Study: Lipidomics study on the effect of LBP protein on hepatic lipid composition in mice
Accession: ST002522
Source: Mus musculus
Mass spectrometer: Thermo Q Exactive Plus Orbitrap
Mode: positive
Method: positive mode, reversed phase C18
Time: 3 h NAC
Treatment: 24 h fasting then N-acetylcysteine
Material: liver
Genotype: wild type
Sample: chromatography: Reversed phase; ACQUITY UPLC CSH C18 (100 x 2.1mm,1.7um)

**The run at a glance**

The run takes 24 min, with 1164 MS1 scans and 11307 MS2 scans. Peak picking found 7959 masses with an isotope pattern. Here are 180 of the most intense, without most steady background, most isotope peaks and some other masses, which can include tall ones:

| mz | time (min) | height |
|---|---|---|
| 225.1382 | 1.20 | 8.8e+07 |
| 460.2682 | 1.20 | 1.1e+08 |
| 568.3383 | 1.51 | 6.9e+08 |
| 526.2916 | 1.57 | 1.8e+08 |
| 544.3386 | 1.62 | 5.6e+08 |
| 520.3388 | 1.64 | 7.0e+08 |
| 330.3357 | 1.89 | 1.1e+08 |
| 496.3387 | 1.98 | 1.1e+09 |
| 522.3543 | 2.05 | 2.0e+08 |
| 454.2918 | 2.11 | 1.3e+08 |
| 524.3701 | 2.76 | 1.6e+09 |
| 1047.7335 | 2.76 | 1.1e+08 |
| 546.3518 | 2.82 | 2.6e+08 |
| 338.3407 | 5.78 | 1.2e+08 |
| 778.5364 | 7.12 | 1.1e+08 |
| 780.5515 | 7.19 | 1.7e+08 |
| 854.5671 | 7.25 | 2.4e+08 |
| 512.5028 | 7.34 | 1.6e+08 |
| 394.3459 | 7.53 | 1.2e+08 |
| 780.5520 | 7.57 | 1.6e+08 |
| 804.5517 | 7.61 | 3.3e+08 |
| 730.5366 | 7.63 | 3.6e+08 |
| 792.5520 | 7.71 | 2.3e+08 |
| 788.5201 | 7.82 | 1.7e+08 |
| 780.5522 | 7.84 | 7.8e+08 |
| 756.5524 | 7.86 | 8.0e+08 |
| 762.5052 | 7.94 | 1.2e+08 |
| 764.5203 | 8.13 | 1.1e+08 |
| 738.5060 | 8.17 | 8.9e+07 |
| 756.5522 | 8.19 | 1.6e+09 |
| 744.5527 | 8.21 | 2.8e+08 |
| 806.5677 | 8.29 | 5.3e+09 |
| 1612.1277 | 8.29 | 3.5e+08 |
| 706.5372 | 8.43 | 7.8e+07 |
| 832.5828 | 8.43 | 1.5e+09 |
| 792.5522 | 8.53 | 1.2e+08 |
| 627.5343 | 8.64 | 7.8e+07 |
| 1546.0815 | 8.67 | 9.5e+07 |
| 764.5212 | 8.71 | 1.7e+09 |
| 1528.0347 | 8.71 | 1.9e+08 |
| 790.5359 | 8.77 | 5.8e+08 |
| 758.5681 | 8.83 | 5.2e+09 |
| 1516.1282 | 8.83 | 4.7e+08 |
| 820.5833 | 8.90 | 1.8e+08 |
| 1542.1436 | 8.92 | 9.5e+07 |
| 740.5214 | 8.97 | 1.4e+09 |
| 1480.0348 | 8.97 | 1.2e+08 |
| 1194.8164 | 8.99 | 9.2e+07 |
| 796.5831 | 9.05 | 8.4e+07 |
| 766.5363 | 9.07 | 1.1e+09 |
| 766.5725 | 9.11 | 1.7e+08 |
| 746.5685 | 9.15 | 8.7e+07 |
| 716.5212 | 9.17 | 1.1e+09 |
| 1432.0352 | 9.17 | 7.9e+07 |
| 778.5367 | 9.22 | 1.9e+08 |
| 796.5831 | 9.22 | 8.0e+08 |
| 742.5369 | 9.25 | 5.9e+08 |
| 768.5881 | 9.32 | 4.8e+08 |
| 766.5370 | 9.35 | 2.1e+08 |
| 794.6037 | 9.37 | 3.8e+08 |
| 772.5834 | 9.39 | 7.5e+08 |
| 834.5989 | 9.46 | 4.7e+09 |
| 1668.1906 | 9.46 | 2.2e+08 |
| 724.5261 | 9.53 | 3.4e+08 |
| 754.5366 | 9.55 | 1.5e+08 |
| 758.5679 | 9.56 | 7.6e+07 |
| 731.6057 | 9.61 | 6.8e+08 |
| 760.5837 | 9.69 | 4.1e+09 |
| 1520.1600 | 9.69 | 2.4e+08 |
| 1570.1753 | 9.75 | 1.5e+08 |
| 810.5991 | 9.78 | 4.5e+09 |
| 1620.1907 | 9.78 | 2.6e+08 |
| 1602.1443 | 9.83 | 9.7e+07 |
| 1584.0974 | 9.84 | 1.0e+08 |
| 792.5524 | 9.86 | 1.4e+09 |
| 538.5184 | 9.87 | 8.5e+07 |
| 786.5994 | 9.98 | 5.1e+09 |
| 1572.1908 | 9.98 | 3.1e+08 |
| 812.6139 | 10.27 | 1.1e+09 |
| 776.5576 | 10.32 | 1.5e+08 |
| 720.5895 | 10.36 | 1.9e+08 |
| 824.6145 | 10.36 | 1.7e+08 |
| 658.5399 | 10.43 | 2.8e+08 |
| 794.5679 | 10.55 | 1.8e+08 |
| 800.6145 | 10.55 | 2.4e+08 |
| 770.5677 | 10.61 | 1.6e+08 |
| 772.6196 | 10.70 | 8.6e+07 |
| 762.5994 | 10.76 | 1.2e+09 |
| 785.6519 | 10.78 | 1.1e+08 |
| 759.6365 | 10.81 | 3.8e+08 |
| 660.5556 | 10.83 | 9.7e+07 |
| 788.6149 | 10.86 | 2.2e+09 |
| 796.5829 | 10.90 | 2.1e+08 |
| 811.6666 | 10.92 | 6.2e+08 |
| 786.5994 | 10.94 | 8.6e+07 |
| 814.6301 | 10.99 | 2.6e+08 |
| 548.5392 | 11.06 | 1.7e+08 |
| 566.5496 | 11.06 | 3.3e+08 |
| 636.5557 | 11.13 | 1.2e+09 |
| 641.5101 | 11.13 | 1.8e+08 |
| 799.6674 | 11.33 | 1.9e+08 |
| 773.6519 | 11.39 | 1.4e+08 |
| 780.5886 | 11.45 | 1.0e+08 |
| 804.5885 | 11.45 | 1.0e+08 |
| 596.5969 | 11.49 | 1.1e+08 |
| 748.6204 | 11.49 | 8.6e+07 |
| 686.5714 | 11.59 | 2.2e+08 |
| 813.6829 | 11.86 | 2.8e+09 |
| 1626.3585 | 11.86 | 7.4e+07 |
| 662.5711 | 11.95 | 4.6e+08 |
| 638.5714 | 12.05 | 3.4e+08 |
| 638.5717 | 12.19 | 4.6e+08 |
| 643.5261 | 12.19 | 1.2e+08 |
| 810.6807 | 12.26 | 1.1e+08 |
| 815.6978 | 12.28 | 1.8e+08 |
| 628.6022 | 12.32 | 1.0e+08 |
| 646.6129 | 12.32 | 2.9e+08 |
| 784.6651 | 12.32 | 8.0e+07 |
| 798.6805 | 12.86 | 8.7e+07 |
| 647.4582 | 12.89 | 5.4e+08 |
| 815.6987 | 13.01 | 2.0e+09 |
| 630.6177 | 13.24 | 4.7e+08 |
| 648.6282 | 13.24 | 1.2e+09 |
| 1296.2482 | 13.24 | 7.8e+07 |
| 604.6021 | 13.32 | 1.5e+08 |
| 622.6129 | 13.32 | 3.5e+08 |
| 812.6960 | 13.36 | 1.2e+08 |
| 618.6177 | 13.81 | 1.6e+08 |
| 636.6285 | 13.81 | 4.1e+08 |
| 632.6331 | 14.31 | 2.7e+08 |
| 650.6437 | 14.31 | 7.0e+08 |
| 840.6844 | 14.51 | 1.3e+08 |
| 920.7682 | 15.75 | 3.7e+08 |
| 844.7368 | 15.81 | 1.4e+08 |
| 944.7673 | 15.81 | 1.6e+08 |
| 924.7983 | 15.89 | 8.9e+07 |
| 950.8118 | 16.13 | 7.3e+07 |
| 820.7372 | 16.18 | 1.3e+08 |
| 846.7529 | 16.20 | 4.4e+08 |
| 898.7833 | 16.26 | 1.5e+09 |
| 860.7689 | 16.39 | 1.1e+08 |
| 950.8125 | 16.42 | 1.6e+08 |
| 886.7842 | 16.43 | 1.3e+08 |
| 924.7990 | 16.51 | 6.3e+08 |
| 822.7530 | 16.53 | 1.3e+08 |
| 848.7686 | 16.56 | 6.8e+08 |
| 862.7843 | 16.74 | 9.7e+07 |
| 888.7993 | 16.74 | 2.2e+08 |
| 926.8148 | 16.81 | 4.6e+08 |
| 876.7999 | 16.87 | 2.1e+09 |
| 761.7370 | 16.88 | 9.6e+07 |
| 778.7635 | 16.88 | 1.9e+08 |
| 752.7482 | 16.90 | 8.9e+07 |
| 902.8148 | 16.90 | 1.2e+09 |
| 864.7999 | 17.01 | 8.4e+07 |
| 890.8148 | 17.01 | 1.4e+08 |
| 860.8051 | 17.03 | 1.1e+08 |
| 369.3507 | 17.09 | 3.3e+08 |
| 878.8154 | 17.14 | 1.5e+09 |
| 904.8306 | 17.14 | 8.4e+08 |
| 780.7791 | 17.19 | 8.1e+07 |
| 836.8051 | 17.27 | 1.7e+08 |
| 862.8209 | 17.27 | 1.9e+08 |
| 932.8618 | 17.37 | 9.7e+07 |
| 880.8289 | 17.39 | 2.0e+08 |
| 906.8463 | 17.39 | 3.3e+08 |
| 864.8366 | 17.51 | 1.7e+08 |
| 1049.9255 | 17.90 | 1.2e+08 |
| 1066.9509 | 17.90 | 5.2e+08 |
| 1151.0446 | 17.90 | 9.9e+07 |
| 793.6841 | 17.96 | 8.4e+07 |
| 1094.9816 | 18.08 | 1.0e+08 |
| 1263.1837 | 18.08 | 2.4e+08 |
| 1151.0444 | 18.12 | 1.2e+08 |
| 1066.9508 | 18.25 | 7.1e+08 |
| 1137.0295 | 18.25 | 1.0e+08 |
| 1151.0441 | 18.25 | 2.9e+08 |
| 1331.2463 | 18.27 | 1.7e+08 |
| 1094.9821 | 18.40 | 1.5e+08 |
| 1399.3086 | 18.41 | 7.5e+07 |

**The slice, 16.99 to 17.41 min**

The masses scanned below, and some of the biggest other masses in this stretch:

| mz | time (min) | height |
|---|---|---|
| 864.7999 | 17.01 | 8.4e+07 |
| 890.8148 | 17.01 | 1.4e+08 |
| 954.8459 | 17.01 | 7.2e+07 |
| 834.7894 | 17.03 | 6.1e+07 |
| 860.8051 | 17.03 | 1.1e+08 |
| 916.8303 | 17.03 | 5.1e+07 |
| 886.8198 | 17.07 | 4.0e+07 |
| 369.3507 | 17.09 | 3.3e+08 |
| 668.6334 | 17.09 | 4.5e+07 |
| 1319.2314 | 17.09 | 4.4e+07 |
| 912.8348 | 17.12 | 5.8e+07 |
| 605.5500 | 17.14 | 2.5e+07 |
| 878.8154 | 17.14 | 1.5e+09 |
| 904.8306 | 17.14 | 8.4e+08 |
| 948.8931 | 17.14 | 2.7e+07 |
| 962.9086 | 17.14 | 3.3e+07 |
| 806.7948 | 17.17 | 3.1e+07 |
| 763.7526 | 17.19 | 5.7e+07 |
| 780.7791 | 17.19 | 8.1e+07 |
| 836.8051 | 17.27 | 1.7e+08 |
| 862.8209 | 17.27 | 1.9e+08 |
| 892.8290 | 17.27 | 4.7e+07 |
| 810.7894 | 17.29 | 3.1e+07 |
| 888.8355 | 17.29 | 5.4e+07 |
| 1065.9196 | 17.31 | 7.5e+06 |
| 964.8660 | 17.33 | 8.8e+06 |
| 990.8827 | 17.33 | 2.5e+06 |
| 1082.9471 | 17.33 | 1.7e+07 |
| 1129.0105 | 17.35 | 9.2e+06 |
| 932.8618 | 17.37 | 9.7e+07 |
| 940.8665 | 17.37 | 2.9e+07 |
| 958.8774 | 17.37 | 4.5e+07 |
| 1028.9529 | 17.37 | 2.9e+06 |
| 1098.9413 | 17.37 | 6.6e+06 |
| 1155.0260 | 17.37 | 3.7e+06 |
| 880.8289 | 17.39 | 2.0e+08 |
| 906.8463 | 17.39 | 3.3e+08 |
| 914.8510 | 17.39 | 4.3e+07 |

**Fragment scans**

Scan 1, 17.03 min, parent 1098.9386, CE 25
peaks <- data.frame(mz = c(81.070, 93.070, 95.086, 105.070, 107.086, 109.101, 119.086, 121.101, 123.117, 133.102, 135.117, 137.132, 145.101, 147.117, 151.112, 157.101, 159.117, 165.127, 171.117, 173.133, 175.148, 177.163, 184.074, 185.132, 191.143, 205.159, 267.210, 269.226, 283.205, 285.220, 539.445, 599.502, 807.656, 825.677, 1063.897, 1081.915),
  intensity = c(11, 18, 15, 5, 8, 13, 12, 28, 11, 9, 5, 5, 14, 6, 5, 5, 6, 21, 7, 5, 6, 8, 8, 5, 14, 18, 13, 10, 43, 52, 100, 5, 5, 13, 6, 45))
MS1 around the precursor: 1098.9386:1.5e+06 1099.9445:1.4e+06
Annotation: Neutral losses: NH3 to 1081.915. Small ions: 173.133 C13H17+, 171.117 C13H15+, 159.117 C12H15+, 157.101 C12H13+, 151.112 C10H15O+, 147.117 C11H15+, 145.101 C11H13+, 133.102 C10H13+, 123.117 C9H15+, 121.101 C9H13+, 119.086 C9H11+, 109.101 C8H13+, 107.086 C8H11+, 95.086 C7H11+, 93.070 C7H9+, 81.070 C6H9+. Formula: undetermined. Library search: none.

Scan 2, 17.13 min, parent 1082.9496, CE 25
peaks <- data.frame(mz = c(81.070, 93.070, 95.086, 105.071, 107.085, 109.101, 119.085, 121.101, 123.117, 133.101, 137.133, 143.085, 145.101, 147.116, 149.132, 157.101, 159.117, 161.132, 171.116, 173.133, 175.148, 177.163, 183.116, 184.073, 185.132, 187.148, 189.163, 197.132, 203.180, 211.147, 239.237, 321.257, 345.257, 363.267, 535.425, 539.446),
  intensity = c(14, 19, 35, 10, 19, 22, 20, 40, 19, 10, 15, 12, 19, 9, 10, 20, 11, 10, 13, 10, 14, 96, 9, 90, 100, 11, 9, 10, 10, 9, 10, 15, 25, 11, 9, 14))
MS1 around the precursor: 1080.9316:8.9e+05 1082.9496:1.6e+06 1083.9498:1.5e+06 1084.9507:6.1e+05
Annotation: Small ions: 173.133 C13H17+, 159.117 C12H15+, 157.101 C12H13+, 147.116 C11H15+, 145.101 C11H13+, 143.085 C11H11+, 137.133 C10H17+, 133.101 C10H13+, 123.117 C9H15+, 121.101 C9H13+, 119.085 C9H11+, 109.101 C8H13+, 107.085 C8H11+, 105.071 C8H9+, 95.086 C7H11+, 93.070 C7H9+, 81.070 C6H9+. Formula: undetermined. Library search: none.

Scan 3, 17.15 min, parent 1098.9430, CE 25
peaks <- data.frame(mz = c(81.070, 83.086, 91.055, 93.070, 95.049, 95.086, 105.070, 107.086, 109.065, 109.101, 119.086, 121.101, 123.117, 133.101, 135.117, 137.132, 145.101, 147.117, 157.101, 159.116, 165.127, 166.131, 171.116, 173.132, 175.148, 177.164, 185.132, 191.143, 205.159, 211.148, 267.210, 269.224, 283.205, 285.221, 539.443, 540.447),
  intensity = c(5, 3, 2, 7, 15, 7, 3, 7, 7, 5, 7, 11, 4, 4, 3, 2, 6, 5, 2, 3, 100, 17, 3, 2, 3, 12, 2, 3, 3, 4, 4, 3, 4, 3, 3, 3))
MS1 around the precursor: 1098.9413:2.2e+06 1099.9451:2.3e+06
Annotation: Small ions: 147.117 C11H15+, 145.101 C11H13+, 121.101 C9H13+, 119.086 C9H11+, 109.101 C8H13+, 109.065 C7H9O+, 107.086 C8H11+, 95.086 C7H11+, 95.049 C6H7O+, 93.070 C7H9+. Formula: undetermined. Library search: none.

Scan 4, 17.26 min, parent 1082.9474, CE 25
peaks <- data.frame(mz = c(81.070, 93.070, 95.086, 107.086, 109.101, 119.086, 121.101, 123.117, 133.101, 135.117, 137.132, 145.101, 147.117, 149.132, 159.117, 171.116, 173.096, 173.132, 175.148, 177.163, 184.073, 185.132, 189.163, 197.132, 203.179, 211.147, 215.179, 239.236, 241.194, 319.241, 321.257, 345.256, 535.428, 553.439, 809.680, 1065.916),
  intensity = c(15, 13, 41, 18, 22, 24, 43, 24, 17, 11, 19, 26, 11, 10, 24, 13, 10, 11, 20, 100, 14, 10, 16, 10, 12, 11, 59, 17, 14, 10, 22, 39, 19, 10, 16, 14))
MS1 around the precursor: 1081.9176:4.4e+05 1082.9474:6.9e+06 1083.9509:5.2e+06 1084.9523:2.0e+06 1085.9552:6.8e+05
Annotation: Small ions: 173.132 C13H17+, 171.116 C13H15+, 159.117 C12H15+, 149.132 C11H17+, 147.117 C11H15+, 145.101 C11H13+, 137.132 C10H17+, 135.117 C10H15+, 133.101 C10H13+, 123.117 C9H15+, 121.101 C9H13+, 119.086 C9H11+, 109.101 C8H13+, 107.086 C8H11+, 95.086 C7H11+, 93.070 C7H9+, 81.070 C6H9+. Formula: undetermined. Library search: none.

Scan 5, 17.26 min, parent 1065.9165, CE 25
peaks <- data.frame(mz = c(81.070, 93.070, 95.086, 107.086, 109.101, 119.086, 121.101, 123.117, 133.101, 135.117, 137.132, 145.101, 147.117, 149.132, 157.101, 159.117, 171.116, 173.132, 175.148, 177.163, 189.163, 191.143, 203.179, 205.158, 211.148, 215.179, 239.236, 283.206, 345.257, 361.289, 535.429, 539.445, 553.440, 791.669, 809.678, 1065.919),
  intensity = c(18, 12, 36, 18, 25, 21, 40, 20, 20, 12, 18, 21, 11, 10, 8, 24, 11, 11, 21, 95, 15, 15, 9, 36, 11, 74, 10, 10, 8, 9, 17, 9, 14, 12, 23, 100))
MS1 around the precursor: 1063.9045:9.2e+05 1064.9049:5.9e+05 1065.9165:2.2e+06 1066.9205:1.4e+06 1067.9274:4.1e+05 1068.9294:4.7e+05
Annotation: Small ions: 173.132 C13H17+, 159.117 C12H15+, 157.101 C12H13+, 149.132 C11H17+, 147.117 C11H15+, 145.101 C11H13+, 137.132 C10H17+, 135.117 C10H15+, 133.101 C10H13+, 123.117 C9H15+, 121.101 C9H13+, 119.086 C9H11+, 109.101 C8H13+, 107.086 C8H11+, 95.086 C7H11+, 93.070 C7H9+, 81.070 C6H9+. Formula: undetermined. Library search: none.

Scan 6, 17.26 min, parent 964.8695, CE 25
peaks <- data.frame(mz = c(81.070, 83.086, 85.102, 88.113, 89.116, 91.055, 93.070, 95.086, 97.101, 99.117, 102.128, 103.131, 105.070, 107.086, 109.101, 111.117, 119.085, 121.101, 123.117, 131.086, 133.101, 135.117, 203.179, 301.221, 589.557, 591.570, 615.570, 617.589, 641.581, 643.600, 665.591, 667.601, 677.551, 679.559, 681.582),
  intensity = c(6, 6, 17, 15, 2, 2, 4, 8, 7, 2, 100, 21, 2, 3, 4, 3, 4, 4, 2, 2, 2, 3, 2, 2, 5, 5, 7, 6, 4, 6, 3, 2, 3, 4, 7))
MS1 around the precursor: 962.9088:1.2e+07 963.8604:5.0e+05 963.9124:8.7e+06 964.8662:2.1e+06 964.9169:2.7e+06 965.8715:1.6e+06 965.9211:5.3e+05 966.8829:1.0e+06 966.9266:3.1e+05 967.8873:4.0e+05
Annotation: Ion formula probably C63H114NO5+. Another ion of the same compound would help confirm this. The spectrum may be mixed.
Peaks: 81.070 C6H9+; 83.086 C6H11+; 85.102 C6H13+; 88.113 C5H14N+; 95.086 C7H11+; 97.101 C7H13+; 102.128 C6H16N+; 589.557 C39H73O3+; 591.570 C39H75O3+; 615.570 C41H75O3+; 617.589 C41H77O3+; 681.582 C45H77O4+

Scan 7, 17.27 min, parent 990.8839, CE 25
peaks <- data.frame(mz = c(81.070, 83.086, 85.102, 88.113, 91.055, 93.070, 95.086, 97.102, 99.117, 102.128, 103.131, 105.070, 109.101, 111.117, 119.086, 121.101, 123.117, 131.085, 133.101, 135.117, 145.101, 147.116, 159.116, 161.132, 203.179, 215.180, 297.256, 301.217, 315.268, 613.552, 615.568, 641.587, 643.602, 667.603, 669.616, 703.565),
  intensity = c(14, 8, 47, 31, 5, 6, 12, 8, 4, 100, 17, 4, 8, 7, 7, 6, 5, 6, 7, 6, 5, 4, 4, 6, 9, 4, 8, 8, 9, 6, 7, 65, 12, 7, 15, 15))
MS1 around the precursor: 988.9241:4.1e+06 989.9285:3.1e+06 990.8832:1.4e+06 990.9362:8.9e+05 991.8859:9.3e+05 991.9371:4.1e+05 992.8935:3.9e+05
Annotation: Composition C65H116NO5+; not identified further. Another ion of the same compound would help confirm this.
Peaks: 81.070 C6H9+; 83.086 C6H11+; 85.102 C6H13+; 88.113 C5H14N+; 91.055 C7H7+; 93.070 C7H9+; 95.086 C7H11+; 97.102 C7H13+; 99.117 C7H15+; 102.128 C6H16N+; 105.070 C8H9+; 109.101 C8H13+; 111.117 C8H15+; 119.086 C9H11+; 121.101 C9H13+; 123.117 C9H15+; 131.085 C10H11+; 133.101 C10H13+; 135.117 C10H15+; 145.101 C11H13+; 147.116 C11H15+; 159.116 C12H15+; 161.132 C12H17+; 203.179 C15H23+; 215.180 C16H23+; 301.217 C20H29O2+; 315.268 C22H35O+; 641.587 C43H77O3+; 643.602 C43H79O3+; 667.603 C45H79O3+; 669.616 C45H81O3+

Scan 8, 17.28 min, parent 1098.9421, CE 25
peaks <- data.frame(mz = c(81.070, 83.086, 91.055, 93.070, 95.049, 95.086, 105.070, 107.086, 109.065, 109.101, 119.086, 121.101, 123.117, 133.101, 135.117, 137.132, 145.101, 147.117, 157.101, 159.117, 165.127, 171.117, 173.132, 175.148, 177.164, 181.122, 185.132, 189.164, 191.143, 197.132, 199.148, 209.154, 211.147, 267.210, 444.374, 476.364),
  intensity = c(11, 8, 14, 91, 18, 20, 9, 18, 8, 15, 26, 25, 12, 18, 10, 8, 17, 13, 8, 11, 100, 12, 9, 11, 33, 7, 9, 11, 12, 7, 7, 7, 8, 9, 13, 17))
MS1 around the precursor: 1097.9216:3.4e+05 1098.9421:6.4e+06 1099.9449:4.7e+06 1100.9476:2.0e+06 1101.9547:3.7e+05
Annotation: Small ions: 173.132 C13H17+, 171.117 C13H15+, 159.117 C12H15+, 157.101 C12H13+, 147.117 C11H15+, 145.101 C11H13+, 137.132 C10H17+, 135.117 C10H15+, 133.101 C10H13+, 123.117 C9H15+, 121.101 C9H13+, 119.086 C9H11+, 109.101 C8H13+, 109.065 C7H9O+, 107.086 C8H11+, 105.070 C8H9+, 95.086 C7H11+, 95.049 C6H7O+, 93.070 C7H9+, 91.055 C7H7+, 83.086 C6H11+, 81.070 C6H9+. Formula: undetermined. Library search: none.

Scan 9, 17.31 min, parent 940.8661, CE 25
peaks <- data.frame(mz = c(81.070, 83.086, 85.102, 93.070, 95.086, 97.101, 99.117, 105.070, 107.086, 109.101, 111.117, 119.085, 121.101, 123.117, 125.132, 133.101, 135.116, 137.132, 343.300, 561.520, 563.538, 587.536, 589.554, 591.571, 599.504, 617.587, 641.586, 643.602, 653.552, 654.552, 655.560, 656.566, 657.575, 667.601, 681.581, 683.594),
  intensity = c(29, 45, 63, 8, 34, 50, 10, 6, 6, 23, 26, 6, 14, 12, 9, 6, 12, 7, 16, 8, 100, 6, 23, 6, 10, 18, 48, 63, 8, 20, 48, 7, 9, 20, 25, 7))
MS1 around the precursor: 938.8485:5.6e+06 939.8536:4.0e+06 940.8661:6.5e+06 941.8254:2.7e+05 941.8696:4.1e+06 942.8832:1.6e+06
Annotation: Ion C61H114NO5+, likely [M+NH4]+ of C61H110O5; structure open.
Peaks: 81.070 C6H9+; 83.086 C6H11+; 85.102 C6H13+; 93.070 C7H9+; 95.086 C7H11+; 97.101 C7H13+; 99.117 C7H15+; 105.070 C8H9+; 107.086 C8H11+; 109.101 C8H13+; 111.117 C8H15+; 119.085 C9H11+; 121.101 C9H13+; 123.117 C9H15+; 125.132 C9H17+; 133.101 C10H13+; 135.116 C10H15+; 137.132 C10H17+; 343.300 C24H39O+; 563.538 C37H71O3+; 589.554 C39H73O3+; 591.571 C39H75O3+; 599.504 C39H67O4+; 617.587 C41H77O3+; 641.586 C43H77O3+; 643.602 C43H79O3+; 667.601 C45H79O3+

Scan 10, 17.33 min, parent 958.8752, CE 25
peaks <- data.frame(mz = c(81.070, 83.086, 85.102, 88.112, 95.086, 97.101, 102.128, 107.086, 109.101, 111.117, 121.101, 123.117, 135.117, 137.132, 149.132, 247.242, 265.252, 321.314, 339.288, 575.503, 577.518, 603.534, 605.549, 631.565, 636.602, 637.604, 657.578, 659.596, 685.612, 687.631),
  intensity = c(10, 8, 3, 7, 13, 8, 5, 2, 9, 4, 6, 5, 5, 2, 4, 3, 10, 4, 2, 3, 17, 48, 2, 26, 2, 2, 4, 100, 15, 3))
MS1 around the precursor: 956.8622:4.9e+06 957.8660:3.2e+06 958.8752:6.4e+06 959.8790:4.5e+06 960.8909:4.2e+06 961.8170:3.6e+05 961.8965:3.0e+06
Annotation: Lipid: TG 58:3 (C61H112O6, [M+NH4]+).
Peaks: 81.070 C6H9+; 83.086 C6H11+; 88.112 C5H14N+; 95.086 C7H11+; 97.101 C7H13+; 102.128 C6H16N+; 109.101 C8H13+; 111.117 C8H15+; 121.101 C9H13+; 123.117 C9H15+; 135.117 C10H15+; 265.252 C18H33O+; 577.518 C37H69O4+; 603.534 C39H71O4+; 631.565 C41H75O4+; 659.596 C43H79O4+; 685.612 C45H81O4+

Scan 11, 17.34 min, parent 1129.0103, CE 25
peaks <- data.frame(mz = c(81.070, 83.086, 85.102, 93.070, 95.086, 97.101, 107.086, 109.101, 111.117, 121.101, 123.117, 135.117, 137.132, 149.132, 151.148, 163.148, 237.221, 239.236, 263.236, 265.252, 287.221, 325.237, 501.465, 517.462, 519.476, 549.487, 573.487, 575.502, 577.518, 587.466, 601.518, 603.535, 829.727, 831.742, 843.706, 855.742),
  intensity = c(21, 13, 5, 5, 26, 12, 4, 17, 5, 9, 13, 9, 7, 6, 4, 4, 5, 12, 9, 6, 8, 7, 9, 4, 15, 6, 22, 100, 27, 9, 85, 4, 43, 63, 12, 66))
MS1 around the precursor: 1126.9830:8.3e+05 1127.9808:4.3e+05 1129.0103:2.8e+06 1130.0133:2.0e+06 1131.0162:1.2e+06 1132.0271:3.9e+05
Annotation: Small ions: 149.132 C11H17+, 137.132 C10H17+, 135.117 C10H15+, 123.117 C9H15+, 121.101 C9H13+, 111.117 C8H15+, 109.101 C8H13+, 97.101 C7H13+, 95.086 C7H11+, 93.070 C7H9+, 85.102 C6H13+, 83.086 C6H11+, 81.070 C6H9+. Formula: undetermined. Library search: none.

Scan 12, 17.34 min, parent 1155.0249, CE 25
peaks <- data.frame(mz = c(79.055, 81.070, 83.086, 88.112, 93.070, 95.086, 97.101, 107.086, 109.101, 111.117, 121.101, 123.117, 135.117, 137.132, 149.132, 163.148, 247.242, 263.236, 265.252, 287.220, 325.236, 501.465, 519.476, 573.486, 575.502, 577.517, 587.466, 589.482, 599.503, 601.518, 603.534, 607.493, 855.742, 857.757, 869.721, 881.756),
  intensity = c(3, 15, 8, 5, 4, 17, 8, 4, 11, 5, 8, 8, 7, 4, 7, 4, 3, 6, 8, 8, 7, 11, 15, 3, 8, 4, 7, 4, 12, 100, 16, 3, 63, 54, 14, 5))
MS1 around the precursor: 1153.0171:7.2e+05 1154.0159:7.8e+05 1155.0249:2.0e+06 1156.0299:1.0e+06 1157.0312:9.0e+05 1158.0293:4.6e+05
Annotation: Composition C73H136NO8+; not identified further.
Peaks: 81.070 C6H9+; 83.086 C6H11+; 93.070 C7H9+; 95.086 C7H11+; 97.101 C7H13+; 109.101 C8H13+; 111.117 C8H15+; 121.101 C9H13+; 123.117 C9H15+; 135.117 C10H15+; 149.132 C11H17+; 163.148 C12H19+; 501.465 C34H61O2+; 519.476 C34H63O3+; 855.742 C55H99O6+; 857.757 C55H101O6+; 869.721 C55H97O7+

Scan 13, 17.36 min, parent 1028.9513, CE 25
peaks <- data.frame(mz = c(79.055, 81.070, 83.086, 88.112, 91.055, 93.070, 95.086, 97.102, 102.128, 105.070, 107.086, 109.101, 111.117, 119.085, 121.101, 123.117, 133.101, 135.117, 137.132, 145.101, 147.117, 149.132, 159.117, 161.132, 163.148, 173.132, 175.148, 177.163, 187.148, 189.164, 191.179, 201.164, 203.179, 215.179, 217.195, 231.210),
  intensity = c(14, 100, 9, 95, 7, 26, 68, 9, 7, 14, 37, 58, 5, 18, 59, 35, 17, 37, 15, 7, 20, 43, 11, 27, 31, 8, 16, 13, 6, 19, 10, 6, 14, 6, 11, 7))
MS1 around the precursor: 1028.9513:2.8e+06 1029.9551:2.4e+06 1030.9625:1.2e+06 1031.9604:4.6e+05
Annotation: Ion formula probably C66H126NO6+. A better scan would help confirm this.
Peaks: 79.055 C6H7+; 81.070 C6H9+; 83.086 C6H11+; 91.055 C7H7+; 93.070 C7H9+; 95.086 C7H11+; 97.102 C7H13+; 105.070 C8H9+; 107.086 C8H11+; 109.101 C8H13+; 111.117 C8H15+; 119.085 C9H11+; 121.101 C9H13+; 123.117 C9H15+; 133.101 C10H13+; 135.117 C10H15+; 137.132 C10H17+; 145.101 C11H13+; 147.117 C11H15+; 149.132 C11H17+; 159.117 C12H15+; 161.132 C12H17+; 163.148 C12H19+; 173.132 C13H17+; 175.148 C13H19+; 177.163 C13H21+; 187.148 C14H19+; 189.164 C14H21+; 191.179 C14H23+; 201.164 C15H21+; 203.179 C15H23+; 215.179 C16H23+; 217.195 C16H25+; 231.210 C17H27+

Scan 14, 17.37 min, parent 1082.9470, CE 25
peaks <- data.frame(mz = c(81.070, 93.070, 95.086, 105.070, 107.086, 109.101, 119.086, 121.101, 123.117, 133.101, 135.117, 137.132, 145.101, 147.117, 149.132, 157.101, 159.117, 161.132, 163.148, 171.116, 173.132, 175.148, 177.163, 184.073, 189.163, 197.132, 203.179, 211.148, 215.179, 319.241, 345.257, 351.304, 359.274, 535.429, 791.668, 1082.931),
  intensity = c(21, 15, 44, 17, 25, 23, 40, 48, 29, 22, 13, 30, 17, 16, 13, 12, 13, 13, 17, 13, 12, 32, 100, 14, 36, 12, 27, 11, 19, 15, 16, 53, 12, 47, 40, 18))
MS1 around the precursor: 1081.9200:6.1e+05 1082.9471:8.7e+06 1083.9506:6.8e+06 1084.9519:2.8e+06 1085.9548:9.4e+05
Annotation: Small ions: 173.132 C13H17+, 171.116 C13H15+, 163.148 C12H19+, 161.132 C12H17+, 159.117 C12H15+, 157.101 C12H13+, 149.132 C11H17+, 147.117 C11H15+, 145.101 C11H13+, 137.132 C10H17+, 135.117 C10H15+, 133.101 C10H13+, 123.117 C9H15+, 121.101 C9H13+, 119.086 C9H11+, 109.101 C8H13+, 107.086 C8H11+, 105.070 C8H9+, 95.086 C7H11+, 93.070 C7H9+, 81.070 C6H9+. Formula: undetermined. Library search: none.

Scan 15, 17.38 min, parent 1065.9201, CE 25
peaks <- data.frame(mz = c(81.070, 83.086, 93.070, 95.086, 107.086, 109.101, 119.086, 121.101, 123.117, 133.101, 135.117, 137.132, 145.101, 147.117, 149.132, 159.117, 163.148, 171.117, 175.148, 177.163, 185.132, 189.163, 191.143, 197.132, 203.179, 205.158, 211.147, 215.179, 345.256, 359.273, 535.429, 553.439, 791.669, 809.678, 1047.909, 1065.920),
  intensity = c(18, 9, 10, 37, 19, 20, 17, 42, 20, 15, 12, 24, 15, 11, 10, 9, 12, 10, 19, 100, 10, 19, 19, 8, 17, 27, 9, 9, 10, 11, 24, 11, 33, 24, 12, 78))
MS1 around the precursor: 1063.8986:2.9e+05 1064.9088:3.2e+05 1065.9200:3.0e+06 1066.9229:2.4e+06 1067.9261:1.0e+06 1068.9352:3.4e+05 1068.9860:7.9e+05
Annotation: Small ions: 171.117 C13H15+, 163.148 C12H19+, 159.117 C12H15+, 149.132 C11H17+, 147.117 C11H15+, 145.101 C11H13+, 137.132 C10H17+, 135.117 C10H15+, 133.101 C10H13+, 123.117 C9H15+, 121.101 C9H13+, 119.086 C9H11+, 109.101 C8H13+, 107.086 C8H11+, 95.086 C7H11+, 93.070 C7H9+, 83.086 C6H11+, 81.070 C6H9+. Formula: undetermined. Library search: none.

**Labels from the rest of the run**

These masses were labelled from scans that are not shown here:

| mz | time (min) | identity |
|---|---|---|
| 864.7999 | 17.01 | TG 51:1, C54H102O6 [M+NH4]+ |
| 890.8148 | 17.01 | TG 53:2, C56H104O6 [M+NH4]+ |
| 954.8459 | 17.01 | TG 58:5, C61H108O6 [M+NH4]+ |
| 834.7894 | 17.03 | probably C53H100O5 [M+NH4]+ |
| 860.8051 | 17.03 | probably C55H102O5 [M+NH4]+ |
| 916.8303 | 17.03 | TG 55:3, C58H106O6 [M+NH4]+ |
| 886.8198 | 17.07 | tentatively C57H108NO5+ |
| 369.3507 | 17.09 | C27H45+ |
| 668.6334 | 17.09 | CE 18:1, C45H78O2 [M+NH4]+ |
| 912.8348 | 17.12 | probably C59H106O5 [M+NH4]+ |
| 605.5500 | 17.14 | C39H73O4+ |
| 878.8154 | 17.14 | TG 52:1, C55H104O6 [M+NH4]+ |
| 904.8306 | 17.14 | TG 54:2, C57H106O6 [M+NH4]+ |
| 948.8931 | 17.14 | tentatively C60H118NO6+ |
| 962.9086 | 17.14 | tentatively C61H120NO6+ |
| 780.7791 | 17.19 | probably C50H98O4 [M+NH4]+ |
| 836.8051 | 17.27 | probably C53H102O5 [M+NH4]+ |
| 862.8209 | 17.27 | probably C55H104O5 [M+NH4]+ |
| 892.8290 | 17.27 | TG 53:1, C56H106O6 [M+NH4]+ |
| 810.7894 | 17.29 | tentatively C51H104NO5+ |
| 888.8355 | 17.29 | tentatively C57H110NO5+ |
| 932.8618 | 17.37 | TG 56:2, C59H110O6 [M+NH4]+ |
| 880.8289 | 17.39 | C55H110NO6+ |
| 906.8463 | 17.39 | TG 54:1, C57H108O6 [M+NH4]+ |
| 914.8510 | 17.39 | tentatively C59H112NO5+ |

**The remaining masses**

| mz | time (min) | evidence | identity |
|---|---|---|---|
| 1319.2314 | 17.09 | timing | probably [2M+NH4]+ of the molecule that gives 668.6334 (CE 18:1) |
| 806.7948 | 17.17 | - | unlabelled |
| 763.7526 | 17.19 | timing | probably [M+H]+ of the molecule that gives 780.7791 (C50H98O4) |
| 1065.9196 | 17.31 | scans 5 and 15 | unlabelled |
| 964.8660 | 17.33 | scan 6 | tentatively C63H114NO5+ (the spectrum may be mixed) |
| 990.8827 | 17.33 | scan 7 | probably C65H116NO5+ |
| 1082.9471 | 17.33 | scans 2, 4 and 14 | unlabelled |
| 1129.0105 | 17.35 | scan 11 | unlabelled |
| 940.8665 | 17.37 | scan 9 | probably C61H110O5 [M+NH4]+ |
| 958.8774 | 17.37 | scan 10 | TG 58:3, C61H112O6 [M+NH4]+ |
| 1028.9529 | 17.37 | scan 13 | tentatively C66H126NO6+ |
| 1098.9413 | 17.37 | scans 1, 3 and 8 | unlabelled |
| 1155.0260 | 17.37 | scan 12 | C73H136NO8+ |

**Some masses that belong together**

- At 17.09 min, 2 masses probably come from one molecule, CE 18:1 (C45H78O2): 668.6334 [M+NH4]+ and 1319.2314 [2M+NH4]+.
- At 17.19 min, 2 masses probably come from one molecule, C50H98O4: 780.7791 [M+NH4]+ and 763.7526 [M+H]+.